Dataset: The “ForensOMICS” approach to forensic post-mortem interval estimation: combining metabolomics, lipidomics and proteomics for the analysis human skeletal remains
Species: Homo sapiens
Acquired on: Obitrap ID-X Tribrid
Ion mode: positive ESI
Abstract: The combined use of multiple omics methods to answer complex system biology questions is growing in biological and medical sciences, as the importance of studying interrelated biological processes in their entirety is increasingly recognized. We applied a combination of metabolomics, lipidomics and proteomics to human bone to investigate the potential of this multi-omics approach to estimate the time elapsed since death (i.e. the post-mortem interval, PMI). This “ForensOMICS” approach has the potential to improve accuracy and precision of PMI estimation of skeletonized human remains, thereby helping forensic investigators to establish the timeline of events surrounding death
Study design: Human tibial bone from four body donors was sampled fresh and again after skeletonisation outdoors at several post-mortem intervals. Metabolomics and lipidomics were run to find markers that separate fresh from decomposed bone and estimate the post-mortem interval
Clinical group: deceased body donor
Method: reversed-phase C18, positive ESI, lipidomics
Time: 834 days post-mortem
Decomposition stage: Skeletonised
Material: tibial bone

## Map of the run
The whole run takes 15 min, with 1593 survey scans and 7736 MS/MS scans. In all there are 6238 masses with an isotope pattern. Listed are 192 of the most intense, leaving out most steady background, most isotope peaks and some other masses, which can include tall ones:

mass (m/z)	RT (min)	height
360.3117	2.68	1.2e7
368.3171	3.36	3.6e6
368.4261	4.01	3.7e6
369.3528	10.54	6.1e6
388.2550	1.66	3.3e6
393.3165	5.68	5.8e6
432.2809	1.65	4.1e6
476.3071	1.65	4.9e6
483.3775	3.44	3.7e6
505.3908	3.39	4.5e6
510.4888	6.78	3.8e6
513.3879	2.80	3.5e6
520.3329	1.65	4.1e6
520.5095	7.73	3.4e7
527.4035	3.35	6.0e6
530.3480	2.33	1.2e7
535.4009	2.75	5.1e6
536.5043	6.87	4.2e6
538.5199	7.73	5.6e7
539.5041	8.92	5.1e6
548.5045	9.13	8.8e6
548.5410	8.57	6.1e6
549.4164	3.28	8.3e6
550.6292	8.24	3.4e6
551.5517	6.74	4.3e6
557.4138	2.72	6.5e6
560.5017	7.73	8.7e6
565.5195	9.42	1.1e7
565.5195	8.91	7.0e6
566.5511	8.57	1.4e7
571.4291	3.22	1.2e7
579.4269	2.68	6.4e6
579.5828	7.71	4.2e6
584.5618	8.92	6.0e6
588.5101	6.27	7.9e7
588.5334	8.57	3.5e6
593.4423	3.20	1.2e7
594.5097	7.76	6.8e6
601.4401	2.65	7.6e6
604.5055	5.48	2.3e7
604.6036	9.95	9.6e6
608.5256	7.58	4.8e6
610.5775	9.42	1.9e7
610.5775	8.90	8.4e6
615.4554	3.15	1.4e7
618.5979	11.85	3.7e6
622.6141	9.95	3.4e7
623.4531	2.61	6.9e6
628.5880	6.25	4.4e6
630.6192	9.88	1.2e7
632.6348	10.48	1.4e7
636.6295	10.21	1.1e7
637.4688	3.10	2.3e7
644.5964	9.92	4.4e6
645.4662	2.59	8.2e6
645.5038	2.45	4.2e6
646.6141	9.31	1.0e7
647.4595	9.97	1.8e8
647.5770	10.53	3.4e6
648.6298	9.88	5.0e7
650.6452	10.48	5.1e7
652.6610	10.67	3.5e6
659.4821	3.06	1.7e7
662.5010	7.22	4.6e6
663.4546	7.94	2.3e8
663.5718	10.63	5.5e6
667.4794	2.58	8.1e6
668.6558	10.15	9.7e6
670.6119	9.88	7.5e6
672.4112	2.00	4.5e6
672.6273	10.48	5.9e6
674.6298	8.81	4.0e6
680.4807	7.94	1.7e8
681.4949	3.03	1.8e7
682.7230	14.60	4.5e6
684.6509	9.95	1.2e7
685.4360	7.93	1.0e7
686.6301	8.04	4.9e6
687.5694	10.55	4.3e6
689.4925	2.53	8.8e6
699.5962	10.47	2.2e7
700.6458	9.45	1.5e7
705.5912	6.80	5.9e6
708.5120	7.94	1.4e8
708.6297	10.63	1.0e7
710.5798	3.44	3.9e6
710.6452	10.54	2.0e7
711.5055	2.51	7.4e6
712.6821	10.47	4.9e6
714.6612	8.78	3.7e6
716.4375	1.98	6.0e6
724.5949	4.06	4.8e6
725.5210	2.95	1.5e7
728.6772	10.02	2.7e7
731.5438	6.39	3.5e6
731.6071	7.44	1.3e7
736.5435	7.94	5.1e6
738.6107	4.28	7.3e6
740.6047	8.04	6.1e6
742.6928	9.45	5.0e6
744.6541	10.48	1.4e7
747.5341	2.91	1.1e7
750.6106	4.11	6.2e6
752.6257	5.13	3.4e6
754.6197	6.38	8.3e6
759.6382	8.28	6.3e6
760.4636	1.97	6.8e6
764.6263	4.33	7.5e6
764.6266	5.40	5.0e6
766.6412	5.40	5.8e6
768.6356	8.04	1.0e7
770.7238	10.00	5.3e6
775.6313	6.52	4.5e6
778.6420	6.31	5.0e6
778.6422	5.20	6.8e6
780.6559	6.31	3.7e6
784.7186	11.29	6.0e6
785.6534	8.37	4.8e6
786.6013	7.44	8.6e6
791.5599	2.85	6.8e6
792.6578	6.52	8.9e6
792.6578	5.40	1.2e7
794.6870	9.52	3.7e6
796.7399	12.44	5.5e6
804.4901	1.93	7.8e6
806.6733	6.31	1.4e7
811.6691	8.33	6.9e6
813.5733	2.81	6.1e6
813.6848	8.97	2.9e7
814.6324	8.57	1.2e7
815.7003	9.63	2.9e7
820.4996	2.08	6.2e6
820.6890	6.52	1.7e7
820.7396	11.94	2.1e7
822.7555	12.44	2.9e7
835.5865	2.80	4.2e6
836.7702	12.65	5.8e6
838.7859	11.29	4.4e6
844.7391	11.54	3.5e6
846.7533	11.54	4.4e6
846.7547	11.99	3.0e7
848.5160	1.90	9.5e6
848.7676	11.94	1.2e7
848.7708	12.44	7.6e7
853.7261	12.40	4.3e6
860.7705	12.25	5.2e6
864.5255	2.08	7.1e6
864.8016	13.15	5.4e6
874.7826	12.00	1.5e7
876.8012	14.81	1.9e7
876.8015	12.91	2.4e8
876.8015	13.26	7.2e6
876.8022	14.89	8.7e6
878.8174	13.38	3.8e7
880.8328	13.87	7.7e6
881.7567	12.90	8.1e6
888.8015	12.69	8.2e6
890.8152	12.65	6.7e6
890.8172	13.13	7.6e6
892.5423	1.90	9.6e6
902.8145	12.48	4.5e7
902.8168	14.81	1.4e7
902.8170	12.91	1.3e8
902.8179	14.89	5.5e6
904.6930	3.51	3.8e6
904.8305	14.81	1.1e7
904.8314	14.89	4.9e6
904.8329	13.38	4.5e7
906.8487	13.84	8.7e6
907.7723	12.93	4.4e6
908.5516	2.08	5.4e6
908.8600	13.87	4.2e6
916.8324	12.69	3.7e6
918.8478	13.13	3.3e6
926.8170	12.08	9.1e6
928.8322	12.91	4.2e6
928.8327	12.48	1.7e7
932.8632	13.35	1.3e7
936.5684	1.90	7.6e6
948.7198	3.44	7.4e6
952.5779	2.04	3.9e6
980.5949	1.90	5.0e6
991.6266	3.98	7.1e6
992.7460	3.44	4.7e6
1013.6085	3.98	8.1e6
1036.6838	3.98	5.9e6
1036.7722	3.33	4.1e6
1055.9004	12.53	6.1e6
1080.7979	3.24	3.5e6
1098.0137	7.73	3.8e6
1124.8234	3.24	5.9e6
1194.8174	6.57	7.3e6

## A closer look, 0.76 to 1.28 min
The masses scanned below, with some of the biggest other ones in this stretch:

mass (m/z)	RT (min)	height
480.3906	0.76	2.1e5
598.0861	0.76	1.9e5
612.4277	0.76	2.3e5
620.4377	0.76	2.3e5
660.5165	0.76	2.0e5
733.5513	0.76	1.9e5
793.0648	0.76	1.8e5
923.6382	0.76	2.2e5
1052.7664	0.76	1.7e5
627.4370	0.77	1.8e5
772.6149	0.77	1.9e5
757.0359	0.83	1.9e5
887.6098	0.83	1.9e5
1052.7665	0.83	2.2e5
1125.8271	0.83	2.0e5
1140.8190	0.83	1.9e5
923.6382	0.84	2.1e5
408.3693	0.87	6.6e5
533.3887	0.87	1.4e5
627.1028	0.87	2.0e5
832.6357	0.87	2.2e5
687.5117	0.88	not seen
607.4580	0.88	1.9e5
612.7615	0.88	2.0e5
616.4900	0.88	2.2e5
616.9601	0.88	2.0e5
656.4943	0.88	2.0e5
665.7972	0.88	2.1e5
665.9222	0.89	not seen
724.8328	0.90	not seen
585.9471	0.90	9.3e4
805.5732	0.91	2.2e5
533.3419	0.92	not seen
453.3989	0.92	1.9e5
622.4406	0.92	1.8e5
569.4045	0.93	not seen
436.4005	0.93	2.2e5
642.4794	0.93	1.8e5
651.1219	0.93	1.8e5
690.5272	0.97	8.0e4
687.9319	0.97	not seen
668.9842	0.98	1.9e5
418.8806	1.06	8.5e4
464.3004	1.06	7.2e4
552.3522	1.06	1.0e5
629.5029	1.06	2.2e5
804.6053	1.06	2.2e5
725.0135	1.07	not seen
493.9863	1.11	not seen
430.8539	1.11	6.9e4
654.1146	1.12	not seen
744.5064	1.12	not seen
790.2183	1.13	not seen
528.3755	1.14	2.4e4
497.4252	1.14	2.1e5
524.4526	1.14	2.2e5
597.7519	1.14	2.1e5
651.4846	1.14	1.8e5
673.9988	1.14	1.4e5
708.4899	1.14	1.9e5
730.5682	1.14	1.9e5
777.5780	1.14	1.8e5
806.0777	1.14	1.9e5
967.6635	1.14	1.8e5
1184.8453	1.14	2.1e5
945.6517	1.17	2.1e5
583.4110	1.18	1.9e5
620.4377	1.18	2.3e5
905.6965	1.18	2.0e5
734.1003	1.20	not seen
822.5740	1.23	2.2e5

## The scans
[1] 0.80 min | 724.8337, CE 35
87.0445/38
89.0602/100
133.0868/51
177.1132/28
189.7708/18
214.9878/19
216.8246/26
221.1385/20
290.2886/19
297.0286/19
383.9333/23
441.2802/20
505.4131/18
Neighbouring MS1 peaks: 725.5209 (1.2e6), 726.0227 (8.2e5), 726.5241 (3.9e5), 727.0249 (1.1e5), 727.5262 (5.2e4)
Small ions: 89.0602 C4H9O2+, 87.0445 C4H7O2+.

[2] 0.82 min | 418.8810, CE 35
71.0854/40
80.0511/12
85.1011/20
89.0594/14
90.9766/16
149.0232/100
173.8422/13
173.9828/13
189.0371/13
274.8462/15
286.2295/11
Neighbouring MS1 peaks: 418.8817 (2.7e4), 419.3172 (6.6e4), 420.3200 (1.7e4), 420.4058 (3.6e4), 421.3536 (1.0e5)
Small ions: 89.0594 C4H9O2+, 85.1011 C6H13+, 71.0854 C5H11+. The spectrum may be mixed.

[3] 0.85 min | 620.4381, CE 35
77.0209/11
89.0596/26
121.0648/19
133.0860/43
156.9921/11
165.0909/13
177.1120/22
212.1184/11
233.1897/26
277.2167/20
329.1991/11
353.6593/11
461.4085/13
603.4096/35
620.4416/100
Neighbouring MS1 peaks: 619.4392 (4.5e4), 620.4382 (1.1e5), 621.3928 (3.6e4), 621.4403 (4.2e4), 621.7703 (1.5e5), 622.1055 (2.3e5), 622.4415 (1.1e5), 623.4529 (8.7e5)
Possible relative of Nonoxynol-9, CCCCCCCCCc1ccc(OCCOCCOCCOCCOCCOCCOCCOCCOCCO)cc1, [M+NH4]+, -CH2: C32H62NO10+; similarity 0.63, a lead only. Mass differences fit NH3 to 603.4096. Small ions: 121.0648 C8H9O+, 89.0596 C4H9O2+.

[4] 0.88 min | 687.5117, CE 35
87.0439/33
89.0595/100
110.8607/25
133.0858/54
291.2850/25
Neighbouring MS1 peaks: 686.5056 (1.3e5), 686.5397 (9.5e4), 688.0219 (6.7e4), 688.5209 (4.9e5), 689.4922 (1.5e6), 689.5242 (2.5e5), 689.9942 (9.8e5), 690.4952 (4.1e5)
Small ions: 89.0595 C4H9O2+, 87.0439 C4H7O2+.

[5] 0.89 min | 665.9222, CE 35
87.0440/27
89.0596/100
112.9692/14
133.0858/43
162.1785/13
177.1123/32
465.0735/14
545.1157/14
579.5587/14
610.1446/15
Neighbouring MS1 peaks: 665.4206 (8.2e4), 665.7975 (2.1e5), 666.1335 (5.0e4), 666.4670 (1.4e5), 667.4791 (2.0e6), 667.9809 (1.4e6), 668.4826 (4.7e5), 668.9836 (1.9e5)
Small ions: 89.0596 C4H9O2+, 87.0440 C4H7O2+.

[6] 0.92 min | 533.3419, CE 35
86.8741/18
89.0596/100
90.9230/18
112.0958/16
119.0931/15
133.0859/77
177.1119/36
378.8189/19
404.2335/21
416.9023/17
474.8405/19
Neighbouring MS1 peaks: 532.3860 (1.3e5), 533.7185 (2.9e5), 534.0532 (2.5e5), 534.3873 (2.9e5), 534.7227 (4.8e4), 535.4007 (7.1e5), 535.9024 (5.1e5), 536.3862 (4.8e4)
Small ions: 89.0596 C4H9O2+.

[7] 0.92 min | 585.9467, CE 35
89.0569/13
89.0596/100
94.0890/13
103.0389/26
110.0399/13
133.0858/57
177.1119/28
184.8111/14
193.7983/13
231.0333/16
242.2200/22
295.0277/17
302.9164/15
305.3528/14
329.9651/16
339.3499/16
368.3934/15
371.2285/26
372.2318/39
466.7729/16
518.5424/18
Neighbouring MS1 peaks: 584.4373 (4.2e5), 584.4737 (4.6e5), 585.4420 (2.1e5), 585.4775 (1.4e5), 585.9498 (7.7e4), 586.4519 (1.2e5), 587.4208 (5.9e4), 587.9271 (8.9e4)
Small ions: 103.0389 C4H7O3+, 89.0596 C4H9O2+. The spectrum may be mixed.

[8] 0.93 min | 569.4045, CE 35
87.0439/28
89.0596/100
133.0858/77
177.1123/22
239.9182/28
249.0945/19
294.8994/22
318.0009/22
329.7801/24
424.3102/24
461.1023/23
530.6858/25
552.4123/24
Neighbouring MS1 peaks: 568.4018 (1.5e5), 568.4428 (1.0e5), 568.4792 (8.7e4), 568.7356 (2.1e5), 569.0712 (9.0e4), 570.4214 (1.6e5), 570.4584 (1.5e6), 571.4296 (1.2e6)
Ion formula probably C32H57O8+. Estimated probability 0.74.
Annotated peaks: 87.0439: C4H7O2+

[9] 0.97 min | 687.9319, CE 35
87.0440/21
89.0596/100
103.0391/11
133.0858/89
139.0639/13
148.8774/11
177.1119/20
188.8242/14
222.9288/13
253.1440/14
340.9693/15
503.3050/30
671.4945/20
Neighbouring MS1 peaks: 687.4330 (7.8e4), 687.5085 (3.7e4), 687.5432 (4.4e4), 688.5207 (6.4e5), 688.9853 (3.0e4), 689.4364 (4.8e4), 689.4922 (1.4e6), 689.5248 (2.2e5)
Small ions: 103.0391 C4H7O3+, 89.0596 C4H9O2+, 87.0440 C4H7O2+.

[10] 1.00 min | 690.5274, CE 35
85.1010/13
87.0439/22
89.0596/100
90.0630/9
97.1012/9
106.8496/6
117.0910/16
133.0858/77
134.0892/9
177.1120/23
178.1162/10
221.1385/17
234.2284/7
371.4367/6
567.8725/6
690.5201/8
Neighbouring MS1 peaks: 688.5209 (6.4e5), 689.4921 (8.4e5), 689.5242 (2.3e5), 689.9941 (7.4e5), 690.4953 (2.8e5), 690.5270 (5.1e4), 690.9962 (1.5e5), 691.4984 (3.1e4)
Small ions: 117.0910 C6H13O2+, 97.1012 C7H13+, 89.0596 C4H9O2+, 87.0439 C4H7O2+, 85.1010 C6H13+. The spectrum may be mixed.

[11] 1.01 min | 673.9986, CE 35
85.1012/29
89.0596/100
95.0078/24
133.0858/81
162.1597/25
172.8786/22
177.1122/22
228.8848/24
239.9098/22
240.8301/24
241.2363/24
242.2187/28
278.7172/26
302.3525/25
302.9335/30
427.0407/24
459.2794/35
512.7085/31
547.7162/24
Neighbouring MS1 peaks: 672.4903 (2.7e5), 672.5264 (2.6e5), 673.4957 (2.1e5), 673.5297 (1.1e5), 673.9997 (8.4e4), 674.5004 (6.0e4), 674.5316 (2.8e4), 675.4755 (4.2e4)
Small ions: 162.1597 C7H20N3O+, 89.0596 C4H9O2+, 85.1012 C6H13+. The spectrum may be mixed.

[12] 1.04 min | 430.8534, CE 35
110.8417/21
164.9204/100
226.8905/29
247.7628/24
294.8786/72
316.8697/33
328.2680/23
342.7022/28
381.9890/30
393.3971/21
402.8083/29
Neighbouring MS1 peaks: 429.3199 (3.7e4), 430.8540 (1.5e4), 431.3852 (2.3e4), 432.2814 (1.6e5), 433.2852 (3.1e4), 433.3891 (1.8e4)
Reads as inorganic or metal-containing ion. Estimated probability 0.65. The spectrum may be mixed.

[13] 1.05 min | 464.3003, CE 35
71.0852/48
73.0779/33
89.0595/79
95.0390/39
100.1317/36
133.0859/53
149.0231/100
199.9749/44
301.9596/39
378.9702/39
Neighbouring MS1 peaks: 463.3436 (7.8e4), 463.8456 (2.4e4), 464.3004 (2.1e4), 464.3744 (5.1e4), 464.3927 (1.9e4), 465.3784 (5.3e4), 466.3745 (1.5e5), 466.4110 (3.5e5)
Ion formula probably C26H42NO6+. Estimated probability 0.70. The spectrum may be mixed.
Annotated peaks: 149.0231: C8H5O3+; 71.0852: C5H11+

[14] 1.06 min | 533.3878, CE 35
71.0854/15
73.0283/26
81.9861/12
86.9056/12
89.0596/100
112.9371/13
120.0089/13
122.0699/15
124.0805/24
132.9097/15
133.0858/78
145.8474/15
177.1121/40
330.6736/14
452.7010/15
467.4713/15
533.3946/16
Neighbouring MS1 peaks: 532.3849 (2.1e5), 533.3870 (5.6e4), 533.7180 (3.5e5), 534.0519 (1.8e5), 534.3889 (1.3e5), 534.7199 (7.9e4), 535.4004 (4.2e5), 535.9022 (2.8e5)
Small ions: 89.0596 C4H9O2+, 73.0283 C3H5O2+, 71.0854 C5H11+. The spectrum may be mixed.

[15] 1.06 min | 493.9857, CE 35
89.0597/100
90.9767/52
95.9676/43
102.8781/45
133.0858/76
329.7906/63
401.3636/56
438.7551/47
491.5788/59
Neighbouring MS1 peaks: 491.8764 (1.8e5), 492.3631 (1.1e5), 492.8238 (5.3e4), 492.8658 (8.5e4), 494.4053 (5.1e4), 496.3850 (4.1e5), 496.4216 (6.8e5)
Reads as inorganic or metal-containing ion. Estimated probability 0.65.

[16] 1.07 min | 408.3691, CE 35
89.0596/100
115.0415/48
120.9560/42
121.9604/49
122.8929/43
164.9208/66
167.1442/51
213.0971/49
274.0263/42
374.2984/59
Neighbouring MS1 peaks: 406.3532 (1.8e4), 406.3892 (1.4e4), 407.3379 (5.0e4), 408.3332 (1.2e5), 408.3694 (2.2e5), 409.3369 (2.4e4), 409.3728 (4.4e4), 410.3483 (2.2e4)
Ion formula probably C22H50NO5+. A better scan would help confirm this. Some main peaks are unassigned, so the spectrum may be mixed.

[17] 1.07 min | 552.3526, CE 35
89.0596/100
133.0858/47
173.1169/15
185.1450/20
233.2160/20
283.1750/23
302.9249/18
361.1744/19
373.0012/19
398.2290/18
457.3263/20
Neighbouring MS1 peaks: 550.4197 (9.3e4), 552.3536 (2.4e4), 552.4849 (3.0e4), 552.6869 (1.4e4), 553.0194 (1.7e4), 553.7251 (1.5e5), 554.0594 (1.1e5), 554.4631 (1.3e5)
Ion formula probably C30H50NO8+. A better scan would help confirm this. Estimated probability 0.69. The spectrum may be mixed.
Annotated peaks: 398.2290: C21H34O7+•; 283.1750: C12H27O7+; 173.1169: C9H17O3+

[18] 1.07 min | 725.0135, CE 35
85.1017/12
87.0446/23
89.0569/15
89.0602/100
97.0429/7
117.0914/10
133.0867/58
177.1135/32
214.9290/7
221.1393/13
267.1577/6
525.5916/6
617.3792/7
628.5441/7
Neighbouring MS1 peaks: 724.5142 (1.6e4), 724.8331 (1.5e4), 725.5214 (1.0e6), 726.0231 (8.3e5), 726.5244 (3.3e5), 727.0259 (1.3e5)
Small ions: 117.0914 C6H13O2+, 89.0602 C4H9O2+, 87.0446 C4H7O2+, 85.1017 C6H13+.

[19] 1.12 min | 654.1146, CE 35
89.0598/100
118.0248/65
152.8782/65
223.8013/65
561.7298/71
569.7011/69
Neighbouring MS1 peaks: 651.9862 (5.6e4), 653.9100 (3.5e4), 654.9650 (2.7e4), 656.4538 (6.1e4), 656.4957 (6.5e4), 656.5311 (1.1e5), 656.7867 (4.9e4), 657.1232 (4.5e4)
Reads as inorganic or metal-containing ion. Estimated probability 0.65.

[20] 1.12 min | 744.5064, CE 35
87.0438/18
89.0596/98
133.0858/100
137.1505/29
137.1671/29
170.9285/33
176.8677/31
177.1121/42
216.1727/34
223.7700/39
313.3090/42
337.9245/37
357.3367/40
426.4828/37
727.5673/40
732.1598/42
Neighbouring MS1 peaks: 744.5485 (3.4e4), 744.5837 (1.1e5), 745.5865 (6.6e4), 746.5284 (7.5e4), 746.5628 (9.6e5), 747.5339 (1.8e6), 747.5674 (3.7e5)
Small ions: 89.0596 C4H9O2+, 87.0438 C4H7O2+.

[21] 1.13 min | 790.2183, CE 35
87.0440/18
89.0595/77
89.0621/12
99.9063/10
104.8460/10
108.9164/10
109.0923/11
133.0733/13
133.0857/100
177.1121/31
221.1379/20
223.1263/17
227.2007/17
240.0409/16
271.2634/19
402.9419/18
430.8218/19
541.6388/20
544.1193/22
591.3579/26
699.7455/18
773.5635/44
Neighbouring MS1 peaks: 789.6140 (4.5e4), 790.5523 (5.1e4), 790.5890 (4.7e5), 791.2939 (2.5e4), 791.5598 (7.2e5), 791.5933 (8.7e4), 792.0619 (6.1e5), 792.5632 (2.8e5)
Small ions: 89.0595 C4H9O2+, 87.0440 C4H7O2+.

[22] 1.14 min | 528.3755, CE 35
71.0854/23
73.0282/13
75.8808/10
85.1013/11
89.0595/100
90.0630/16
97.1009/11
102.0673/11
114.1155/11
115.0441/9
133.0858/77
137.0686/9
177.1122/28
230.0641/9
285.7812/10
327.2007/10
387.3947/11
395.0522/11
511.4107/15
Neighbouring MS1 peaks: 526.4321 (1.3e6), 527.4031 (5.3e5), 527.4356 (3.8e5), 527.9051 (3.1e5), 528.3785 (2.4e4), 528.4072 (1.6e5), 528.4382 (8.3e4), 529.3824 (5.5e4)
Small ions: 97.1009 C7H13+, 89.0595 C4H9O2+, 85.1013 C6H13+, 73.0282 C3H5O2+, 71.0854 C5H11+. The spectrum may be mixed.

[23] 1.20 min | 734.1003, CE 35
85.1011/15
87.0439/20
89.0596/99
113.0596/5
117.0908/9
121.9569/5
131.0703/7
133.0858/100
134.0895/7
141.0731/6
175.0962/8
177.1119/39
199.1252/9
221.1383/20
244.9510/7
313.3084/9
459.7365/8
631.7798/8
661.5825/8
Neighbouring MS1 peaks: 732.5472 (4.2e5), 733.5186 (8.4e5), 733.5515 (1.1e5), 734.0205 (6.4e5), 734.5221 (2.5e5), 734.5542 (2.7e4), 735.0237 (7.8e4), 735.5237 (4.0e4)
Small ions: 131.0703 C6H11O3+, 117.0908 C6H13O2+, 89.0596 C4H9O2+, 87.0439 C4H7O2+, 85.1011 C6H13+.

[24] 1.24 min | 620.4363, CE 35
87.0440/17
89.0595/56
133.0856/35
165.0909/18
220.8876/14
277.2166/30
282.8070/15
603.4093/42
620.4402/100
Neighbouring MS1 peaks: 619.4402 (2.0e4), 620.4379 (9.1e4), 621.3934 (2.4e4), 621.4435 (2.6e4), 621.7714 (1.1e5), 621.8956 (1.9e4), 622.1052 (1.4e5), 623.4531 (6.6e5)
C32H62NO10+; most likely C32H58O10 as [M+NH4]+. No structure assigned. Estimated probability 0.97.
Annotated peaks: 620.4402: C32H62NO10+ precursor; 603.4093: C32H59O10+ loss of NH3; 277.2166: C18H29O2+; 165.0909: C10H13O2+; 89.0595: C4H9O2+; 87.0440: C4H7O2+
Ranked candidates for C32H58O10 [M+NH4]+: Igepal CA, CC(C)(C)CC(C)(C)c1ccc(OCCOCCOCCOCCOCCOCCOCCOCCOCCO)cc1 0.27; CCCCCCCCc1ccc(OCCOCCOCCOCCOCCOCCOCCOCCOCCO)cc1 0.25; not listed 0.48

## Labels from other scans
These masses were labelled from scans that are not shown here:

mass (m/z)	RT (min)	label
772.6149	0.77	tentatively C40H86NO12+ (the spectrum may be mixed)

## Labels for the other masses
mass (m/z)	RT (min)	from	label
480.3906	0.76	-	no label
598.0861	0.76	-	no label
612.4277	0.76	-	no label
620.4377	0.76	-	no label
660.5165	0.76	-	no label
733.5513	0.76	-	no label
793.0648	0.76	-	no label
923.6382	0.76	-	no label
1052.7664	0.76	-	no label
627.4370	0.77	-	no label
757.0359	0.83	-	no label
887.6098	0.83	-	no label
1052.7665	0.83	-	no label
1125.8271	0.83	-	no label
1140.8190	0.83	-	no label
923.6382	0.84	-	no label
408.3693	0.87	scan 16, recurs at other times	tentatively C22H50NO5+ (the spectrum may be mixed) (perhaps background, or a peak's tail)
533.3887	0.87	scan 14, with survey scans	probably an isotope peak of 532.3854
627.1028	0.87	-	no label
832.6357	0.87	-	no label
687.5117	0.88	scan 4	no label
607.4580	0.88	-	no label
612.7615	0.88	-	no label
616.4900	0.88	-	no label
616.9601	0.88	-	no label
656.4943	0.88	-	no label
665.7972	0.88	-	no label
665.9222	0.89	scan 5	no label
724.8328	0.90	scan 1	no label
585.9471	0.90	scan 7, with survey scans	probably an isotope peak of 585.4421
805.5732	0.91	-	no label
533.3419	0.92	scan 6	no label
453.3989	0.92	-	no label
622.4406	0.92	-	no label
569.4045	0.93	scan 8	tentatively C32H57O8+ (not in the survey scan, so doubtful)
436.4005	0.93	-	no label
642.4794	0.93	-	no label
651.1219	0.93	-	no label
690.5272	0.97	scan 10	no label
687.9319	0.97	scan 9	no label
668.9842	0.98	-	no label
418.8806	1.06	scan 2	no label
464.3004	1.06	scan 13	tentatively C26H42NO6+ (the spectrum may be mixed)
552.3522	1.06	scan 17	tentatively C30H50NO8+ (the spectrum may be mixed)
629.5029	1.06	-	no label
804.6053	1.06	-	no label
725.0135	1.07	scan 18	no label
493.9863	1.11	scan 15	probably an inorganic or metal-containing ion (not in the survey scan, so doubtful)
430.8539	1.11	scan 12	probably an inorganic or metal-containing ion
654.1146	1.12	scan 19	probably an inorganic or metal-containing ion (not in the survey scan, so doubtful)
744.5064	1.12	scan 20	no label
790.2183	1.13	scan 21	no label
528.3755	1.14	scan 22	no label
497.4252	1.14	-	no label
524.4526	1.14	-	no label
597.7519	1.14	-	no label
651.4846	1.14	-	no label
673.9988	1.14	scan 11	no label
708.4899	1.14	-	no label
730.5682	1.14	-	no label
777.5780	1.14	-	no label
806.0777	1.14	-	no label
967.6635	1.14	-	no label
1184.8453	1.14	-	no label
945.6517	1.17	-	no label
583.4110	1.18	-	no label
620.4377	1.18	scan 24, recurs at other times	probably C32H58O10 [M+NH4]+ (perhaps background, or a peak's tail)
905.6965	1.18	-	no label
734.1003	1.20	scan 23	no label
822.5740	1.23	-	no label